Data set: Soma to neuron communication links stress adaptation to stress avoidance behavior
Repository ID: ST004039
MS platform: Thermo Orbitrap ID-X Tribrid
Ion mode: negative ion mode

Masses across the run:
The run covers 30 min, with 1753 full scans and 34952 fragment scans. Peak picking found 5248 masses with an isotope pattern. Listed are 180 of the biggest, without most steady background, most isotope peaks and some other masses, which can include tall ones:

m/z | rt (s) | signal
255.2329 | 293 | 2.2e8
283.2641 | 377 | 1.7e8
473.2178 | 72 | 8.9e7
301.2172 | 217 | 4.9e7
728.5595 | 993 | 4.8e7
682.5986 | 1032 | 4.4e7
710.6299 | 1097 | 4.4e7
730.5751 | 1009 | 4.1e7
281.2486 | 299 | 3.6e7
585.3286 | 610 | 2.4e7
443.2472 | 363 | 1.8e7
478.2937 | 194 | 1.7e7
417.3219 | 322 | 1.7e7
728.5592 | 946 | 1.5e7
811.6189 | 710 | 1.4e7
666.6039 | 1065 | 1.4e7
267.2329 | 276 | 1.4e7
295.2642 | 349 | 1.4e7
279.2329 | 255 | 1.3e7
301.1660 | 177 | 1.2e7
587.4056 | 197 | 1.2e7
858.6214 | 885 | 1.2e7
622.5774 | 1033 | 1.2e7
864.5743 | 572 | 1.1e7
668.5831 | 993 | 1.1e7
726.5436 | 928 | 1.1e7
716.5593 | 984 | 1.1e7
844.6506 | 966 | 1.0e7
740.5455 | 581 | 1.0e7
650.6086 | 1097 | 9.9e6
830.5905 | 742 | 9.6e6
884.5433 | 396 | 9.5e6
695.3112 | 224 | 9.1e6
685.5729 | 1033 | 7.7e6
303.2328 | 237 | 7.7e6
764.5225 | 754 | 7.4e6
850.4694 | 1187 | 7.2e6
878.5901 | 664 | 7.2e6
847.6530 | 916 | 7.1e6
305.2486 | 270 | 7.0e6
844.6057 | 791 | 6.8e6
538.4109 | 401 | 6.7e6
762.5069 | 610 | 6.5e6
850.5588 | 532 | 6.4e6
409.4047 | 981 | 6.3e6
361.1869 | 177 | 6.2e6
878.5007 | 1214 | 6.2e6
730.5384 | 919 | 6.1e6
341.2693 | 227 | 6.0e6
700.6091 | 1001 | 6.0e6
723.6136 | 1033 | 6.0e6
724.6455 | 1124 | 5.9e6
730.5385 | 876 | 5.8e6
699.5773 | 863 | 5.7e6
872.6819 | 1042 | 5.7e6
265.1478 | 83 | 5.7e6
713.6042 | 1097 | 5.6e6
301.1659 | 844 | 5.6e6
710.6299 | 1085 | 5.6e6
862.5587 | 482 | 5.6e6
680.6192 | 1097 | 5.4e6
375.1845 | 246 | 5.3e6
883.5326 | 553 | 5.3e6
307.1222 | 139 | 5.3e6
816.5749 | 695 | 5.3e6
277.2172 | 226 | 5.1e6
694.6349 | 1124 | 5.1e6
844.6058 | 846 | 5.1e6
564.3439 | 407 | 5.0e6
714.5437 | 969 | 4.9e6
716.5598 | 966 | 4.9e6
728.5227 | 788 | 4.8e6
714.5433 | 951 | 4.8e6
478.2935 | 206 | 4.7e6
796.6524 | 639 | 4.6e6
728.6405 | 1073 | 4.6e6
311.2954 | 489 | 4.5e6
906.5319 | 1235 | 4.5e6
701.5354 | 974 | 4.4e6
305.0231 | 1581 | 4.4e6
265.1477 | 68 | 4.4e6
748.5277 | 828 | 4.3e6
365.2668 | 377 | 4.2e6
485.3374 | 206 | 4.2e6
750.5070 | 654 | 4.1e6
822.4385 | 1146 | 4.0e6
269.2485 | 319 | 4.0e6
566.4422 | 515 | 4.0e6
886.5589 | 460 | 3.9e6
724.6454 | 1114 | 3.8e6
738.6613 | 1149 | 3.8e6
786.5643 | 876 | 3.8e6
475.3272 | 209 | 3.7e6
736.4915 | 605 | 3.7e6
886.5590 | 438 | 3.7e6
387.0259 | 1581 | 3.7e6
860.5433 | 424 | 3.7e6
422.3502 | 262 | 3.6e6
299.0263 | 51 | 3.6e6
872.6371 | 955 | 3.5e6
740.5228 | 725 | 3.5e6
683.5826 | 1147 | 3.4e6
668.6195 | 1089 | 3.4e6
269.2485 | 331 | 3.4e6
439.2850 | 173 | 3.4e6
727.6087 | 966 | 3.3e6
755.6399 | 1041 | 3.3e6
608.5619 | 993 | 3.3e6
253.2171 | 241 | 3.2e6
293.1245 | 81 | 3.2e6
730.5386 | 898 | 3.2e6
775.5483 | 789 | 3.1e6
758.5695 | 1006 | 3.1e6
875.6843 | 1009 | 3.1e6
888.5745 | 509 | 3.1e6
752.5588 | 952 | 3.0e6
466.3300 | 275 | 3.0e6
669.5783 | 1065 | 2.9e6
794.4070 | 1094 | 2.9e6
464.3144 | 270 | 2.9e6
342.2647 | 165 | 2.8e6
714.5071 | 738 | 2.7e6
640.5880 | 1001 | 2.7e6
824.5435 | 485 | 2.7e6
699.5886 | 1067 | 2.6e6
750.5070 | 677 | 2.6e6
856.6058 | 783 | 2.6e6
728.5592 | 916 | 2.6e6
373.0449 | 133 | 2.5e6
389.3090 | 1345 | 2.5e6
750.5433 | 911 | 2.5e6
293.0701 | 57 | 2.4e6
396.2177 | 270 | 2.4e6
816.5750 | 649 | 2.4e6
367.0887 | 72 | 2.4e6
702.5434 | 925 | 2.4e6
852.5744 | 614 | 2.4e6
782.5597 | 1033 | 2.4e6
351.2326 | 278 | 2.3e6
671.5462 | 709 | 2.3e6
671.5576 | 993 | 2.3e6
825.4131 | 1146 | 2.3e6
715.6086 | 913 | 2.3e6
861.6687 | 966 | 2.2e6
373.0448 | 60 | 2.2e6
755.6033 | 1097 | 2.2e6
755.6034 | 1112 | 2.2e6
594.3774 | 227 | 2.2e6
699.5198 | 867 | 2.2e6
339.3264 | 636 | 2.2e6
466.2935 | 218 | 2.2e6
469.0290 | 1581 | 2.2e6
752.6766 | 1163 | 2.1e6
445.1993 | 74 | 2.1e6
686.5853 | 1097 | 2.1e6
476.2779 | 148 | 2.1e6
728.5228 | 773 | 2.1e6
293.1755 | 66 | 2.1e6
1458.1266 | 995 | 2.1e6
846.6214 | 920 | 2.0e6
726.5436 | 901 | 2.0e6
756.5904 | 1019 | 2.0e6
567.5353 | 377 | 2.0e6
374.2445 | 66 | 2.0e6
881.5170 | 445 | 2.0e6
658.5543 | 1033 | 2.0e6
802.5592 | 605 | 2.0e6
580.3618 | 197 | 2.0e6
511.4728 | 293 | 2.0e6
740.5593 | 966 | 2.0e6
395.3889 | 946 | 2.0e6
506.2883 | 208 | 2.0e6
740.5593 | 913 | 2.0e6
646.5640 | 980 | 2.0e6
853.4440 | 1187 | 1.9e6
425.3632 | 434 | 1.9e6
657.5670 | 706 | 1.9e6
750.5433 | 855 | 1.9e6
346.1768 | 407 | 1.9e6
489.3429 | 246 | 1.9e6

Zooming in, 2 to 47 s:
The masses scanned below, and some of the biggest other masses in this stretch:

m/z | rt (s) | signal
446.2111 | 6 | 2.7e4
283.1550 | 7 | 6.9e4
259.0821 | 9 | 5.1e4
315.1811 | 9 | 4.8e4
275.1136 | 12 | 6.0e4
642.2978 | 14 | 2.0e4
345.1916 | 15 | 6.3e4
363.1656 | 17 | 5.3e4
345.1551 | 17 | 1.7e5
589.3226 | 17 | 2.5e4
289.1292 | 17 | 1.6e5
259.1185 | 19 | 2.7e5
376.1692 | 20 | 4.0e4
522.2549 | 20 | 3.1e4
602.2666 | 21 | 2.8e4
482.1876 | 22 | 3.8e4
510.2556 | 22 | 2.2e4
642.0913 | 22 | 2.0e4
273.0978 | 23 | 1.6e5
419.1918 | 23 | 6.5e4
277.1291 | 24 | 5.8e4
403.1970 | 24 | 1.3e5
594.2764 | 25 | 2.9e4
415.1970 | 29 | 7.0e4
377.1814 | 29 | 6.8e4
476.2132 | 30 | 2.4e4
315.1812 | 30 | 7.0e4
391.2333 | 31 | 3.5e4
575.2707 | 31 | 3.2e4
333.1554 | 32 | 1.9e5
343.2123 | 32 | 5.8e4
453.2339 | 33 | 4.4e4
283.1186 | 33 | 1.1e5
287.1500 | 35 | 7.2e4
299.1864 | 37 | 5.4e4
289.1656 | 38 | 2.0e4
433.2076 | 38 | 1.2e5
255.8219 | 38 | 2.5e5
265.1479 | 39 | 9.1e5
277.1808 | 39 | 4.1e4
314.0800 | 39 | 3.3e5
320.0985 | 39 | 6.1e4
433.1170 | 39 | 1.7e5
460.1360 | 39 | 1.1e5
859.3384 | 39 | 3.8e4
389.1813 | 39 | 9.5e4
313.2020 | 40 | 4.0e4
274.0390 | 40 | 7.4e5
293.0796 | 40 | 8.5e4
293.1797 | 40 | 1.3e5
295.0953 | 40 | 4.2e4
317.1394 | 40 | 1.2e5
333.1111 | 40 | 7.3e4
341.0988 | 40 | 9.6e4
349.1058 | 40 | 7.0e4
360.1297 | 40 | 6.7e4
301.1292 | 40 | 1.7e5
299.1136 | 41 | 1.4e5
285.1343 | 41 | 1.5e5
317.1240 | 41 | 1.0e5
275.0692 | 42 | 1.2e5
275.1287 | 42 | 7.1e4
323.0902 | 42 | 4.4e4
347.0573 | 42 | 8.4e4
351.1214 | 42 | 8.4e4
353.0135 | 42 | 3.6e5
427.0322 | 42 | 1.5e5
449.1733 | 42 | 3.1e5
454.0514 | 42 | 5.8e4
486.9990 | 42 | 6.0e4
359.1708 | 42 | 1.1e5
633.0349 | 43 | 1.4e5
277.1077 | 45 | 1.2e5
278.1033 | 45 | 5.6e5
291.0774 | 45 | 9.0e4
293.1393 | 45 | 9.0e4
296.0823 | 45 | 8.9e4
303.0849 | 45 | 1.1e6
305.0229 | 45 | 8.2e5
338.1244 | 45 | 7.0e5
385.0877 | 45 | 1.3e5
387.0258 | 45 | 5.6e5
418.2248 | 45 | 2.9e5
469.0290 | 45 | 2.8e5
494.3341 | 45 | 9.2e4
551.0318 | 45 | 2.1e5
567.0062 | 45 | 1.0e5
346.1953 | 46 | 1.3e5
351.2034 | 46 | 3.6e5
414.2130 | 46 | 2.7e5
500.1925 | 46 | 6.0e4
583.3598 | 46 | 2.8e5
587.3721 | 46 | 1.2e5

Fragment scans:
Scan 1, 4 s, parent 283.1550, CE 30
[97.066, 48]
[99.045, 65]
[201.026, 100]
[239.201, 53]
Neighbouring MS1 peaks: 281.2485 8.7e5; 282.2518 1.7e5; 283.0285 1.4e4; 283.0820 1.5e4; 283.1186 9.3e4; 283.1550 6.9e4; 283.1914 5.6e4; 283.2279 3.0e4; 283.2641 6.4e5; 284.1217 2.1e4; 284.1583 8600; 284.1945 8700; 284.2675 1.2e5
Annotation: Ion formula C15H23O5-; adduct and structure open. A better scan would help confirm this. The spectrum may be mixed.

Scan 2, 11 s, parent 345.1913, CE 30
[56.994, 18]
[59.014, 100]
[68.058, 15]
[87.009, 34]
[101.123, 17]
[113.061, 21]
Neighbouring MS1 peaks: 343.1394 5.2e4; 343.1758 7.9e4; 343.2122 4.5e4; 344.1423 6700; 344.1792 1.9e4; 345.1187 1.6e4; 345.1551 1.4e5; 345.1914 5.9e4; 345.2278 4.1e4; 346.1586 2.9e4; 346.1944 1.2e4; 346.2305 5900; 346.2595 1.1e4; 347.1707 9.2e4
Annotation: Fragments: 113.061 C6H9O2-, 87.009 C3H3O3-, 59.014 C2H3O2-. Ion formula C17H29O7-; adduct and structure open. Estimated probability 0.97.

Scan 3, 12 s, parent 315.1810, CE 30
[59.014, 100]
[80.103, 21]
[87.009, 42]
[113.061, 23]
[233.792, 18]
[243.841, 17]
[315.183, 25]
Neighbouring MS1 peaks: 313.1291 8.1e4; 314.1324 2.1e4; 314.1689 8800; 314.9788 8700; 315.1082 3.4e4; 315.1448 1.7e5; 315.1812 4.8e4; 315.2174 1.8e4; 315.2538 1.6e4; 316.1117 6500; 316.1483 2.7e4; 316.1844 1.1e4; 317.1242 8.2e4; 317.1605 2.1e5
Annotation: Assigned ions: 113.061 C6H9O2-, 87.009 C3H3O3-, 59.014 C2H3O2-. Ion formula C16H27O6-; adduct and structure open. Estimated probability 0.99.

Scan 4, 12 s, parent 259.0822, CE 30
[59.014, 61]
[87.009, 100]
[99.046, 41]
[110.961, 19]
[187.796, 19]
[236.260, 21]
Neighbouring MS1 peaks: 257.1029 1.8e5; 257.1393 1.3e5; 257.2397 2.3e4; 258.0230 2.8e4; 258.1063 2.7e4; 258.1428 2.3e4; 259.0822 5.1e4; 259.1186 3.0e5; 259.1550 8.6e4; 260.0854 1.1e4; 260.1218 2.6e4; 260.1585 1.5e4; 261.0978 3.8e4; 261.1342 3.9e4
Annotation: Ion formula C11H15O7-; adduct and structure open. Estimated probability 0.99.

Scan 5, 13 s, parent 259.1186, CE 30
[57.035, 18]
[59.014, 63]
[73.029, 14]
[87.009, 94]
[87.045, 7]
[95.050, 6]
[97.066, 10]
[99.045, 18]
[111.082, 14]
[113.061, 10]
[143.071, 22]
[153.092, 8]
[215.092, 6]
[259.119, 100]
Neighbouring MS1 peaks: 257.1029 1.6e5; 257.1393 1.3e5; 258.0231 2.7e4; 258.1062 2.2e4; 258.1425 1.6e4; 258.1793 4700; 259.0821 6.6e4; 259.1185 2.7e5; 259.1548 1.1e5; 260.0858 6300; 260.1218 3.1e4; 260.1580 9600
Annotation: Ion formula C12H19O6-; adduct and structure open. Estimated probability 1.00.

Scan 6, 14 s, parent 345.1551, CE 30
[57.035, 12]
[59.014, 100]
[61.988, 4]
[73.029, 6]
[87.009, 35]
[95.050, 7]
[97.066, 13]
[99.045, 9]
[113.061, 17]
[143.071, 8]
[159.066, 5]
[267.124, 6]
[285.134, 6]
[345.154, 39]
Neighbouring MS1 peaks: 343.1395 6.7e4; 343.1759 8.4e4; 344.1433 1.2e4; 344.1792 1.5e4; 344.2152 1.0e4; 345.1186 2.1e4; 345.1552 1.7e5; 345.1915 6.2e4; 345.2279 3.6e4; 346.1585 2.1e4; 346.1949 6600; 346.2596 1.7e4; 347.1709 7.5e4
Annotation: Peaks explained: 113.061 C6H9O2-, 99.045 C5H7O2-, 97.066 C6H9O-, 87.009 C3H3O3-, 59.014 C2H3O2-, 57.035 C3H5O-. Ion formula C16H25O8-; adduct and structure open. Estimated probability 0.97.

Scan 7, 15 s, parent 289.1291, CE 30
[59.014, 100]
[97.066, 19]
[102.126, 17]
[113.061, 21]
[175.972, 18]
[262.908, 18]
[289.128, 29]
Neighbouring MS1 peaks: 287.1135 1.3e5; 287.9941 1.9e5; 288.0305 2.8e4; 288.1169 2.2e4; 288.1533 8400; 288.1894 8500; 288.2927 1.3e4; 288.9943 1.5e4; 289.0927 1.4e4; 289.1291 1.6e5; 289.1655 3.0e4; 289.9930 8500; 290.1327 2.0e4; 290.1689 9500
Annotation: Ion formula C13H21O7-; adduct and structure open. Estimated probability 0.99.

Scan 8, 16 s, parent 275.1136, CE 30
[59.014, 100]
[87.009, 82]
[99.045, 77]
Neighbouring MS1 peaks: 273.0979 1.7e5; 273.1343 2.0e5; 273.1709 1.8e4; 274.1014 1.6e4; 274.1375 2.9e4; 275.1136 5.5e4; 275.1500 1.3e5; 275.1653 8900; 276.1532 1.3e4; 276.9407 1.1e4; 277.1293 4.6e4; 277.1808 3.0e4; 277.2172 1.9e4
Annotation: Ion formula C12H19O7-; adduct and structure open. Estimated probability 0.94.

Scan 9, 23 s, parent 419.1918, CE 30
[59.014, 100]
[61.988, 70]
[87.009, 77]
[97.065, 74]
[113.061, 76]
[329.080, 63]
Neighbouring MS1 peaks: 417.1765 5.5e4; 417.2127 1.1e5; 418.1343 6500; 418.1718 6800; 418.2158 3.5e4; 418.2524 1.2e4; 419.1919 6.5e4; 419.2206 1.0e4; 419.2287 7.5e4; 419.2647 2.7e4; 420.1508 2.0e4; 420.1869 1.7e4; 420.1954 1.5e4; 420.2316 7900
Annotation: Ion formula C19H31O10-; adduct and structure open. Another ion of the same compound would help confirm this. Estimated probability 0.95.

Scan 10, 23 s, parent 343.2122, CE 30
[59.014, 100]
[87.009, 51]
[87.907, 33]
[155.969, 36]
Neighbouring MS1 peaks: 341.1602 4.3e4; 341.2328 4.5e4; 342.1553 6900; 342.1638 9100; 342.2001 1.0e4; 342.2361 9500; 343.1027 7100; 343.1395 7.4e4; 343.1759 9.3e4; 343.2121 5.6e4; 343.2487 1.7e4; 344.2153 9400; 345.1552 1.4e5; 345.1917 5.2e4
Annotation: Ion formula C18H31O6-; adduct and structure open. Estimated probability 0.94.

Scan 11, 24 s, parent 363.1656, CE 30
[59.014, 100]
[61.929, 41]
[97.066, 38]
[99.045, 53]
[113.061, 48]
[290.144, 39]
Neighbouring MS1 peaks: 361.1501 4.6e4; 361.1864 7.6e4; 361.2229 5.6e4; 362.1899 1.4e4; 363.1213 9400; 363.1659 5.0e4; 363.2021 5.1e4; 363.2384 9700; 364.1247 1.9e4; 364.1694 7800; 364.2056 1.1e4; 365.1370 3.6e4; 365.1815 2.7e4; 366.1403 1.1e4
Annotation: Peaks explained: 99.045 C5H7O2-, 59.014 C2H3O2-. Ion formula C16H27O9-; adduct and structure open. Estimated probability 0.92.

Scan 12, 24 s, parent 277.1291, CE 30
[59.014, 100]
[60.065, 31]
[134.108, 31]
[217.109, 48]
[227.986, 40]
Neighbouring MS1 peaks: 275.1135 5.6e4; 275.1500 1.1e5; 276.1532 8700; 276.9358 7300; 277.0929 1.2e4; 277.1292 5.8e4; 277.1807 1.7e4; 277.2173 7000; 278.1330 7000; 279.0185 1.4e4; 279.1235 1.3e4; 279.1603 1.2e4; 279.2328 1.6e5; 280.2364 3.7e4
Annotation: Fragments: 217.109 C10H17O5-, 59.014 C2H3O2-. Ion formula C12H21O7-; adduct and structure open. Estimated probability 0.95.

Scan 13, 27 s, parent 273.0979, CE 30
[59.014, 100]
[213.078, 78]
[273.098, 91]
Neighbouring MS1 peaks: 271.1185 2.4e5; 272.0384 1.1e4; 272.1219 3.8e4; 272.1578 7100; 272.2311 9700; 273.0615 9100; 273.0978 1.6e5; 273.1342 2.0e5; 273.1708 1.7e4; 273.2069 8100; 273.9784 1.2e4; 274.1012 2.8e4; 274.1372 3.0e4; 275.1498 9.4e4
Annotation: Ion formula C12H17O7-; adduct and structure open. Estimated probability 0.98.

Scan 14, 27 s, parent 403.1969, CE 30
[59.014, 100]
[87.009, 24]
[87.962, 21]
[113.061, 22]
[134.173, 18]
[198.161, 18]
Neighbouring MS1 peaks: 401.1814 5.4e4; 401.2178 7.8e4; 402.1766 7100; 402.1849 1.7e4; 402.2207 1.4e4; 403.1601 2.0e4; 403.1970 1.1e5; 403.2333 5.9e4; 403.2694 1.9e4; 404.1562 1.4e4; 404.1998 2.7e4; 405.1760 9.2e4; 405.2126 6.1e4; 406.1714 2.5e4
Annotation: Ion formula C19H31O9-; adduct and structure open. Estimated probability 0.96.

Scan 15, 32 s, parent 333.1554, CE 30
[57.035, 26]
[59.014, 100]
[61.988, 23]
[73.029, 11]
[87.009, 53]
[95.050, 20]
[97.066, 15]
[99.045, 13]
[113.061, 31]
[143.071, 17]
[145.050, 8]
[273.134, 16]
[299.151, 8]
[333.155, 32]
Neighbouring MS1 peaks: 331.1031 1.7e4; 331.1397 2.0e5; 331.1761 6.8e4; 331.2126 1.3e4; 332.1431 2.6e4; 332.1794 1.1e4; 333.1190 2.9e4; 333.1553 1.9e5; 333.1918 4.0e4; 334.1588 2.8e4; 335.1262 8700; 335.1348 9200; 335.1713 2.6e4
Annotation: Fragment formulas: 87.009 C3H3O3-, 59.014 C2H3O2-. Ion formula C15H25O8-; adduct and structure open. Estimated probability 0.93.

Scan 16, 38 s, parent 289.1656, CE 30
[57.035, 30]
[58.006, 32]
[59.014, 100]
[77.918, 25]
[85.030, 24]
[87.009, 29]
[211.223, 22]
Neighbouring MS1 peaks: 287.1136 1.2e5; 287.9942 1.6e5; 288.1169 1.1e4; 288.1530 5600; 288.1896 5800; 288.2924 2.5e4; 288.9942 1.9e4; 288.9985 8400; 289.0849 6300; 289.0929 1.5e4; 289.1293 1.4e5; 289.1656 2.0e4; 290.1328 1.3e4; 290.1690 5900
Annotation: Fragments: 87.009 C3H3O3-, 85.030 C4H5O2-, 59.014 C2H3O2-, 57.035 C3H5O-. Best ion formula, uncertain: C14H25O6-. Estimated probability 0.68. The spectrum may be mixed.

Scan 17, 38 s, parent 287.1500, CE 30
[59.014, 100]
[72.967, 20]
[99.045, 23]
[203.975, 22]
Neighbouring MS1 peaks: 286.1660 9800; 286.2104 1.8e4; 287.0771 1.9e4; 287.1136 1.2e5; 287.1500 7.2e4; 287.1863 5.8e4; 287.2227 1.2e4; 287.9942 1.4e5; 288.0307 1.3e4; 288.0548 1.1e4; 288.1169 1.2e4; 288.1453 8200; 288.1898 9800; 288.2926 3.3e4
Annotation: Assigned ions: 99.045 C5H7O2-, 59.014 C2H3O2-. Best ion formula, uncertain: C14H23O6-. Estimated probability 0.62. The spectrum may be mixed.

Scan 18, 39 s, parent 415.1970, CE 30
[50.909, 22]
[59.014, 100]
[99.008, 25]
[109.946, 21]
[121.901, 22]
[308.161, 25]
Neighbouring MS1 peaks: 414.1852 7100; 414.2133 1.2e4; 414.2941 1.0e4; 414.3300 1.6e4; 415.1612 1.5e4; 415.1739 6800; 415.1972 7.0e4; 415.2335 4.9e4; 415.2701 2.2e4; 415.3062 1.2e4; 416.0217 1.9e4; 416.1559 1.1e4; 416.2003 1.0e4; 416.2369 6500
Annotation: Ion formula C20H31O9-; adduct and structure open. A better scan would help confirm this. Estimated probability 0.94. The spectrum may be mixed.

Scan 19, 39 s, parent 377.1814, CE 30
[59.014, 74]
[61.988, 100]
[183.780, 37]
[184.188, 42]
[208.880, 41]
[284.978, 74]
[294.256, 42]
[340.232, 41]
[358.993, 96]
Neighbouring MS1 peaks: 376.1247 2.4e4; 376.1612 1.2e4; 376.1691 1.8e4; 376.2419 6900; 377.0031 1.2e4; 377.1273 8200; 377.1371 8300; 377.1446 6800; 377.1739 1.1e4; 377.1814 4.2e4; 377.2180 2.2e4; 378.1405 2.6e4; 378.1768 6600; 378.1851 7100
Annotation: Best ion formula, uncertain: C17H29O9-. A better scan would help confirm this. Some main peaks are unassigned, so the spectrum may be mixed. The spectrum may be mixed.

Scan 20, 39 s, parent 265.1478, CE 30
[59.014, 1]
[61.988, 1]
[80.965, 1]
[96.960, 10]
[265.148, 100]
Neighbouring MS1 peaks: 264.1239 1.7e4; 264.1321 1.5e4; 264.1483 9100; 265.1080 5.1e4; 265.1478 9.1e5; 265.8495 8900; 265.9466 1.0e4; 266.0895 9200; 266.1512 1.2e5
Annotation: Best ion formula, uncertain: C12H25O4S-. A better scan would help confirm this. Estimated probability 0.70.

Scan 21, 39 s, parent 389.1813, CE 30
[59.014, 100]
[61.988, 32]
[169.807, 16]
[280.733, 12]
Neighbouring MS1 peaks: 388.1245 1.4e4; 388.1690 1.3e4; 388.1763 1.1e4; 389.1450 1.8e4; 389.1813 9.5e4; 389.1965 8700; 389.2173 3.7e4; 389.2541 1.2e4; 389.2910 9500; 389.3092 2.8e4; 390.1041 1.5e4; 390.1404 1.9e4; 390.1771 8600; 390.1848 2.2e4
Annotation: Best ion formula, uncertain: C18H29O9-. Estimated probability 0.64. The spectrum may be mixed.

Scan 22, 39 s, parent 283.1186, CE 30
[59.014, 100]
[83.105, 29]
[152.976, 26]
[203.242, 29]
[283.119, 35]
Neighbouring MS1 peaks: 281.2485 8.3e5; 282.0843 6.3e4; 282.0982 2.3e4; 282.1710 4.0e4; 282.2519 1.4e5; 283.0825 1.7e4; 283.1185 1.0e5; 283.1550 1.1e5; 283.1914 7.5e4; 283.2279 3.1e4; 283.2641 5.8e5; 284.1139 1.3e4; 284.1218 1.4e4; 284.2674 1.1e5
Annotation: Best ion formula, uncertain: C14H19O6-. A better scan would help confirm this. Estimated probability 0.84. The spectrum may be mixed.

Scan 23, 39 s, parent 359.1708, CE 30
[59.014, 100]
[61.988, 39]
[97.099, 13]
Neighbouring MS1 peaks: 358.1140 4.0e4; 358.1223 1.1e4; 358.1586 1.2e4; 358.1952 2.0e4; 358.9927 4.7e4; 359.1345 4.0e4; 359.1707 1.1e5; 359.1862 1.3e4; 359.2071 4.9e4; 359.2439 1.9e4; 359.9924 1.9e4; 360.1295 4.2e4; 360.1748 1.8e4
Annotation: Best ion formula, uncertain: C17H27O8-. Estimated probability 0.64. The spectrum may be mixed.

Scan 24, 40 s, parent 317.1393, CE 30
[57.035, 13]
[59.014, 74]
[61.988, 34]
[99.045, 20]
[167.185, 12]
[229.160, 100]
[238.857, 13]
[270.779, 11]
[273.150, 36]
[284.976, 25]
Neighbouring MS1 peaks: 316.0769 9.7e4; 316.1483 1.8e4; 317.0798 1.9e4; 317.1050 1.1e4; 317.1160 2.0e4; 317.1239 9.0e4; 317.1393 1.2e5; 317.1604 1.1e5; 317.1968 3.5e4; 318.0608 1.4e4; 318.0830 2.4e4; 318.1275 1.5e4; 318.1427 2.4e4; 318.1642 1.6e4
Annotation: Losses from the precursor: CO2 to 273.150. Best ion formula, uncertain: C18H21O5-. A better scan would help confirm this. Estimated probability 0.83. The spectrum may be mixed.

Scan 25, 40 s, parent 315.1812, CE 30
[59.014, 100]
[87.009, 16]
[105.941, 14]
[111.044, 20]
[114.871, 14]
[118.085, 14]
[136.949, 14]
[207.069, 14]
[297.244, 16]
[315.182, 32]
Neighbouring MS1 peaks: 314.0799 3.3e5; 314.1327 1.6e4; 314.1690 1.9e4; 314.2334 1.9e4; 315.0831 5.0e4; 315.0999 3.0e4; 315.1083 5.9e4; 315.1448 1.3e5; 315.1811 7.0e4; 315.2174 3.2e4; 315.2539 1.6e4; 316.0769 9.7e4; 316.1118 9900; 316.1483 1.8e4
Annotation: Ion formula C16H27O6-; adduct and structure open. A better scan would help confirm this. Estimated probability 0.97. The spectrum may be mixed.

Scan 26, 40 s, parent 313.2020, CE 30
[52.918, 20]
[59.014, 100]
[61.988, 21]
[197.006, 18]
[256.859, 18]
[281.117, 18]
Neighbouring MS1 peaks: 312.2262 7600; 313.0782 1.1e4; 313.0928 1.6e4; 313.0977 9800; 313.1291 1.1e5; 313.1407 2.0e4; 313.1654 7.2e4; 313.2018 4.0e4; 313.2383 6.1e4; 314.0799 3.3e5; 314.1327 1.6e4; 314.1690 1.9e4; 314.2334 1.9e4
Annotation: Ion formula C17H29O5-; adduct and structure open. A better scan would help confirm this. Estimated probability 0.97. The spectrum may be mixed.

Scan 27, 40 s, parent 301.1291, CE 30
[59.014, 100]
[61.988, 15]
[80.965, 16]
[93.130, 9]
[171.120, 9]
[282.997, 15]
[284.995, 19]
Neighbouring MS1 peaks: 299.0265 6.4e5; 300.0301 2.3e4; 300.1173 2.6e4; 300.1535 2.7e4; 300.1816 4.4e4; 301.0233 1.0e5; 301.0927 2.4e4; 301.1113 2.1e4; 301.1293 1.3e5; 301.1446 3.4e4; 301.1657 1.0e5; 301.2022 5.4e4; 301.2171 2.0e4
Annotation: Best ion formula, uncertain: C14H21O7-. A better scan would help confirm this. Estimated probability 0.88. The spectrum may be mixed.

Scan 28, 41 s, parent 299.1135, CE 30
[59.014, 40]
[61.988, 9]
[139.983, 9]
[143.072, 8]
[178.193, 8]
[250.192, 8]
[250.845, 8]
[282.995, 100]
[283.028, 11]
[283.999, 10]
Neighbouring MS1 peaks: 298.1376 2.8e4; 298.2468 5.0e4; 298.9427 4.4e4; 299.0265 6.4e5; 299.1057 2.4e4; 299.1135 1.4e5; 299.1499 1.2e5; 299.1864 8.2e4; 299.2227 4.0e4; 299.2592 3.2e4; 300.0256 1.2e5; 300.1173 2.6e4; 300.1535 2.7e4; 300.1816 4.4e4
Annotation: Best ion formula, uncertain: C14H19O7-. Another ion of the same compound would help confirm this. The spectrum may be mixed.

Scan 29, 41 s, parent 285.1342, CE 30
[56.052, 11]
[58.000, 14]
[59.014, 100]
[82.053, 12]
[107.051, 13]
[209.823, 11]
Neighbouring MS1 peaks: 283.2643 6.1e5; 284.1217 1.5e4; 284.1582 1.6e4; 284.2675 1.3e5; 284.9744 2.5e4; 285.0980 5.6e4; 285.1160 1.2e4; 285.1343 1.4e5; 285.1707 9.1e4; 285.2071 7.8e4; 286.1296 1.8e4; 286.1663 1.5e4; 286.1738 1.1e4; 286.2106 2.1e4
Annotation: Best ion formula, uncertain: C14H21O6-. Estimated probability 0.70. The spectrum may be mixed.

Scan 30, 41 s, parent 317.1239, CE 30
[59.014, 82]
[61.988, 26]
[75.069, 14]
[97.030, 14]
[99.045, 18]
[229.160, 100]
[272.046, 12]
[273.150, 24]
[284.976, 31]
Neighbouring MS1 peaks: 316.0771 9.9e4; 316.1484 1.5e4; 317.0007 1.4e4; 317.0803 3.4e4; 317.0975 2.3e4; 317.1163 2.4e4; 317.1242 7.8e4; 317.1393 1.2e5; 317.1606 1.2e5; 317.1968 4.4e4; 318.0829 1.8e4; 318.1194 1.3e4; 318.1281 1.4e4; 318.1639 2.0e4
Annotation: Ion formula C14H21O8-; adduct and structure open. A better scan would help confirm this. Some main peaks are unassigned, so the spectrum may be mixed. The spectrum may be mixed.

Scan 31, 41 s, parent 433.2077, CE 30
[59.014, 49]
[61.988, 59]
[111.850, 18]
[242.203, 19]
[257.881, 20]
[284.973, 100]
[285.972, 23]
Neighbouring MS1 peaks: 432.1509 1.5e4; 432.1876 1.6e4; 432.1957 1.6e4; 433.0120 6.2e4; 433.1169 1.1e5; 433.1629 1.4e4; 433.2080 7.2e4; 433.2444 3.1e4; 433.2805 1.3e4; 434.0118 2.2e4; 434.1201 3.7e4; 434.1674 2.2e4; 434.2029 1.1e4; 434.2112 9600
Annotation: Best ion formula, uncertain: C20H33O10-. A better scan would help confirm this. Some main peaks are unassigned, so the spectrum may be mixed. The spectrum may be mixed.

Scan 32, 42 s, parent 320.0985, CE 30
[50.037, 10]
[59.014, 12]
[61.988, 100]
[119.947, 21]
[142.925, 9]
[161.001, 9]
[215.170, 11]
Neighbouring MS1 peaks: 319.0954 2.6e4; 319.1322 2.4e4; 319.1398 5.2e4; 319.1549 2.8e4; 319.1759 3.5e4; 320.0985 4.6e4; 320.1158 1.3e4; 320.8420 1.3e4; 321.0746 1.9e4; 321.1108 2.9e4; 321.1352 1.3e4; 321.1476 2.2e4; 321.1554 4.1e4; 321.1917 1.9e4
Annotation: Formula candidates: C12H18NO9- 0.33. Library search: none.

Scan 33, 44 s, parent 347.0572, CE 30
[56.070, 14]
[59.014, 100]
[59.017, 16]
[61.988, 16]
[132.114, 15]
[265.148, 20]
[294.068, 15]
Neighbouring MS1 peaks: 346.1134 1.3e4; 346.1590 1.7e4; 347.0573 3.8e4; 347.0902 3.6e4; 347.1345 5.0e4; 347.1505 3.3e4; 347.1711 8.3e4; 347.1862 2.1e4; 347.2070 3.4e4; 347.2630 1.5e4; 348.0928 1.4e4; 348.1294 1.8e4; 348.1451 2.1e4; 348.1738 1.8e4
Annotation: No formula scored well. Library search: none. The spectrum may be mixed.

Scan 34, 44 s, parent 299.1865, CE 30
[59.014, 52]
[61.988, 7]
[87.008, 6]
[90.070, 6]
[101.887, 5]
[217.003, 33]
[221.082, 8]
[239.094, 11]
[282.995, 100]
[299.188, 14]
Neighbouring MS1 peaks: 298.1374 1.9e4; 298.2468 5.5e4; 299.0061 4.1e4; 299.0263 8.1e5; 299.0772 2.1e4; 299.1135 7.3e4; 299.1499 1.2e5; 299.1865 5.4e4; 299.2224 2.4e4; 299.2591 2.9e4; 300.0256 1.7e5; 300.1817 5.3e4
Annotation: Best ion formula, uncertain: C16H27O5-. A better scan would help confirm this. The spectrum may be mixed.

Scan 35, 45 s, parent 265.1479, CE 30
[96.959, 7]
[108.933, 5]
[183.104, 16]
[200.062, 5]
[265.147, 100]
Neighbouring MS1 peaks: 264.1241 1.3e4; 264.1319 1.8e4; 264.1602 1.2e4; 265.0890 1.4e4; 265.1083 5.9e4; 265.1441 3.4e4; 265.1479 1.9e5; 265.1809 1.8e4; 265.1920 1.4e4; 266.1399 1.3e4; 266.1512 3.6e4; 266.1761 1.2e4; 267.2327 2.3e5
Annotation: Tentatively Dodecyl sulfate, CCCCCCCCCCCCOS(=O)(=O)O or a related isomer (C12H26O4S, [M-H]-). Estimated probability 0.52. Likely class: Organic sulfuric acids and derivatives. A better scan would help confirm this.

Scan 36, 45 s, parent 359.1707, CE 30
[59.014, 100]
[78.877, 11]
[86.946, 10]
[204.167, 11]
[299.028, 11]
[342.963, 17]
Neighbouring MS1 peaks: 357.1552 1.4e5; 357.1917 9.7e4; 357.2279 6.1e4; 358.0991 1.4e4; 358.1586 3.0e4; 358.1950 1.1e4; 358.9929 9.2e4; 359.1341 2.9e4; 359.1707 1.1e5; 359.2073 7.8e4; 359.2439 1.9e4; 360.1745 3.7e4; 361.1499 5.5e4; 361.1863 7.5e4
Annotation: Best ion formula, uncertain: C17H27O8-. A better scan would help confirm this. Estimated probability 0.89. The spectrum may be mixed.

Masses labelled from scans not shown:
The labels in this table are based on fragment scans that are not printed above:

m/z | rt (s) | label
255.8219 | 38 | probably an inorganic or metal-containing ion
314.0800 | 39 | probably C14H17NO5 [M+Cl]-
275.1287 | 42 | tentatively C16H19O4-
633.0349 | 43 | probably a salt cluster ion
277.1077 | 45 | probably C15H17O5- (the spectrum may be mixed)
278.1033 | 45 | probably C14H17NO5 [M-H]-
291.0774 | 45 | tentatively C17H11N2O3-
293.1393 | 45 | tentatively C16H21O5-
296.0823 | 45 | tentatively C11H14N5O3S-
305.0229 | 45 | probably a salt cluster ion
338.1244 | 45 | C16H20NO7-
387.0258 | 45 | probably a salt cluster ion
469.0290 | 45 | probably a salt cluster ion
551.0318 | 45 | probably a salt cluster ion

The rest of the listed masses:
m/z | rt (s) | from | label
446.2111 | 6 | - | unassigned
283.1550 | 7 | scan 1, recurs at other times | probably C15H23O5- (the spectrum may be mixed) (perhaps background, or a peak's tail)
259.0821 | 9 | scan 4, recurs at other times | C11H15O7- (perhaps background, or a peak's tail)
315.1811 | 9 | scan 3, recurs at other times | C16H27O6- (perhaps background, or a peak's tail)
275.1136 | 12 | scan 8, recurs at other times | C12H19O7- (perhaps background, or a peak's tail)
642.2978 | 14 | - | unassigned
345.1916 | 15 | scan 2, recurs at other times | C17H29O7- (perhaps background, or a peak's tail)
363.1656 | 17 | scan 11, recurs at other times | C16H27O9- (perhaps background, or a peak's tail)
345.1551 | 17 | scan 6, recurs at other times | C16H25O8- (perhaps background, or a peak's tail)
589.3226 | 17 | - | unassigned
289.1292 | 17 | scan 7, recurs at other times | C13H21O7- (perhaps background, or a peak's tail)
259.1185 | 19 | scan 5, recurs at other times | C12H19O6- (perhaps background, or a peak's tail)
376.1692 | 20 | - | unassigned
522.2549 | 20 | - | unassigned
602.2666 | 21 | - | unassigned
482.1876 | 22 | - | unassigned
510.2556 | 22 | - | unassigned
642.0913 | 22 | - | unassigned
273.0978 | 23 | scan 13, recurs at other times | C12H17O7- (perhaps background, or a peak's tail)
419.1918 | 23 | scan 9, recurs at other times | probably C19H31O10- (perhaps background, or a peak's tail)
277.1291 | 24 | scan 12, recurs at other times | C12H21O7- (perhaps background, or a peak's tail)
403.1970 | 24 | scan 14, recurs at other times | C19H31O9- (perhaps background, or a peak's tail)
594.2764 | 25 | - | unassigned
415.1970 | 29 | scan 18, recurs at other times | probably C20H31O9- (the spectrum may be mixed) (perhaps background, or a peak's tail)
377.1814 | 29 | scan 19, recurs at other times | tentatively C17H29O9- (the spectrum may be mixed) (perhaps background, or a peak's tail)
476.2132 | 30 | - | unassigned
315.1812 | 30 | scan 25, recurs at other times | probably C16H27O6- (the spectrum may be mixed) (perhaps background, or a peak's tail)
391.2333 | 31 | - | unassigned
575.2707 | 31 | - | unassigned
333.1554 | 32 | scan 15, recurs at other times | C15H25O8- (perhaps background, or a peak's tail)
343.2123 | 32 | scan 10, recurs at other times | C18H31O6- (perhaps background, or a peak's tail)
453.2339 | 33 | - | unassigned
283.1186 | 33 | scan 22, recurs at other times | tentatively C14H19O6- (the spectrum may be mixed) (perhaps background, or a peak's tail)
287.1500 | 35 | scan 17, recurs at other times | tentatively C14H23O6- (the spectrum may be mixed) (perhaps background, or a peak's tail)
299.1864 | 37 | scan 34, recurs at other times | tentatively C16H27O5- (the spectrum may be mixed) (perhaps background, or a peak's tail)
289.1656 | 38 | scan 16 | tentatively C14H25O6- (the spectrum may be mixed)
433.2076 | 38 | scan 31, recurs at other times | tentatively C20H33O10- (the spectrum may be mixed) (perhaps background, or a peak's tail)
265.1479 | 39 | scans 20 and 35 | tentatively Dodecyl sulfate or an isomer, C12H26O4S [M-H]-, usually a lab contaminant
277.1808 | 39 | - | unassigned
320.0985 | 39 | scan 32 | unassigned
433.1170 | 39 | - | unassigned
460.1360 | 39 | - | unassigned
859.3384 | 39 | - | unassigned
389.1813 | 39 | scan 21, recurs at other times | tentatively C18H29O9- (the spectrum may be mixed) (perhaps background, or a peak's tail)
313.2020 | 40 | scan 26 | probably C17H29O5- (the spectrum may be mixed)
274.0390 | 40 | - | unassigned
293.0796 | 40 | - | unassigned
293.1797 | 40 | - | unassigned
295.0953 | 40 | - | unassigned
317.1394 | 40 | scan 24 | tentatively C18H21O5- (the spectrum may be mixed)
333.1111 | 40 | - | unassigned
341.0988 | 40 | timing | probably [M+NO3]- of the molecule that gives 314.0800 (C14H17NO5)
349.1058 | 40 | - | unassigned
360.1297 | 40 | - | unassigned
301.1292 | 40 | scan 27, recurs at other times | tentatively C14H21O7- (the spectrum may be mixed) (perhaps background, or a peak's tail)
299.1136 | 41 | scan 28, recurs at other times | tentatively C14H19O7- (the spectrum may be mixed) (perhaps background, or a peak's tail)
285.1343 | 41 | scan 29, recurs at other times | tentatively C14H21O6- (the spectrum may be mixed) (perhaps background, or a peak's tail)
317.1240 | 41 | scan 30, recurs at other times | probably C14H21O8- (the spectrum may be mixed) (perhaps background, or a peak's tail)
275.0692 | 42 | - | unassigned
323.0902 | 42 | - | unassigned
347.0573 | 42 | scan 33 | unassigned
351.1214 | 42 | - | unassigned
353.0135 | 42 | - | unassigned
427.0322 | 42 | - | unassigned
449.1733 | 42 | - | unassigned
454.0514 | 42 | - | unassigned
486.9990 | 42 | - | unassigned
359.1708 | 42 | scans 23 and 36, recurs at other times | tentatively C17H27O8- (the spectrum may be mixed) (perhaps background, or a peak's tail)
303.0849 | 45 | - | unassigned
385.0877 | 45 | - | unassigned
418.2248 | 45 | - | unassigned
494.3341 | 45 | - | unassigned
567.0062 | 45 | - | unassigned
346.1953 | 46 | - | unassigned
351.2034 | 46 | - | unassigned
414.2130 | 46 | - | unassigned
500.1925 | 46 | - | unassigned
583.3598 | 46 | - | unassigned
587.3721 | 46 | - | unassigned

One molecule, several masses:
- At 39 s, 2 masses probably come from one molecule, C14H17NO5: 314.0800 [M+Cl]- and 341.0988 [M+NO3]-.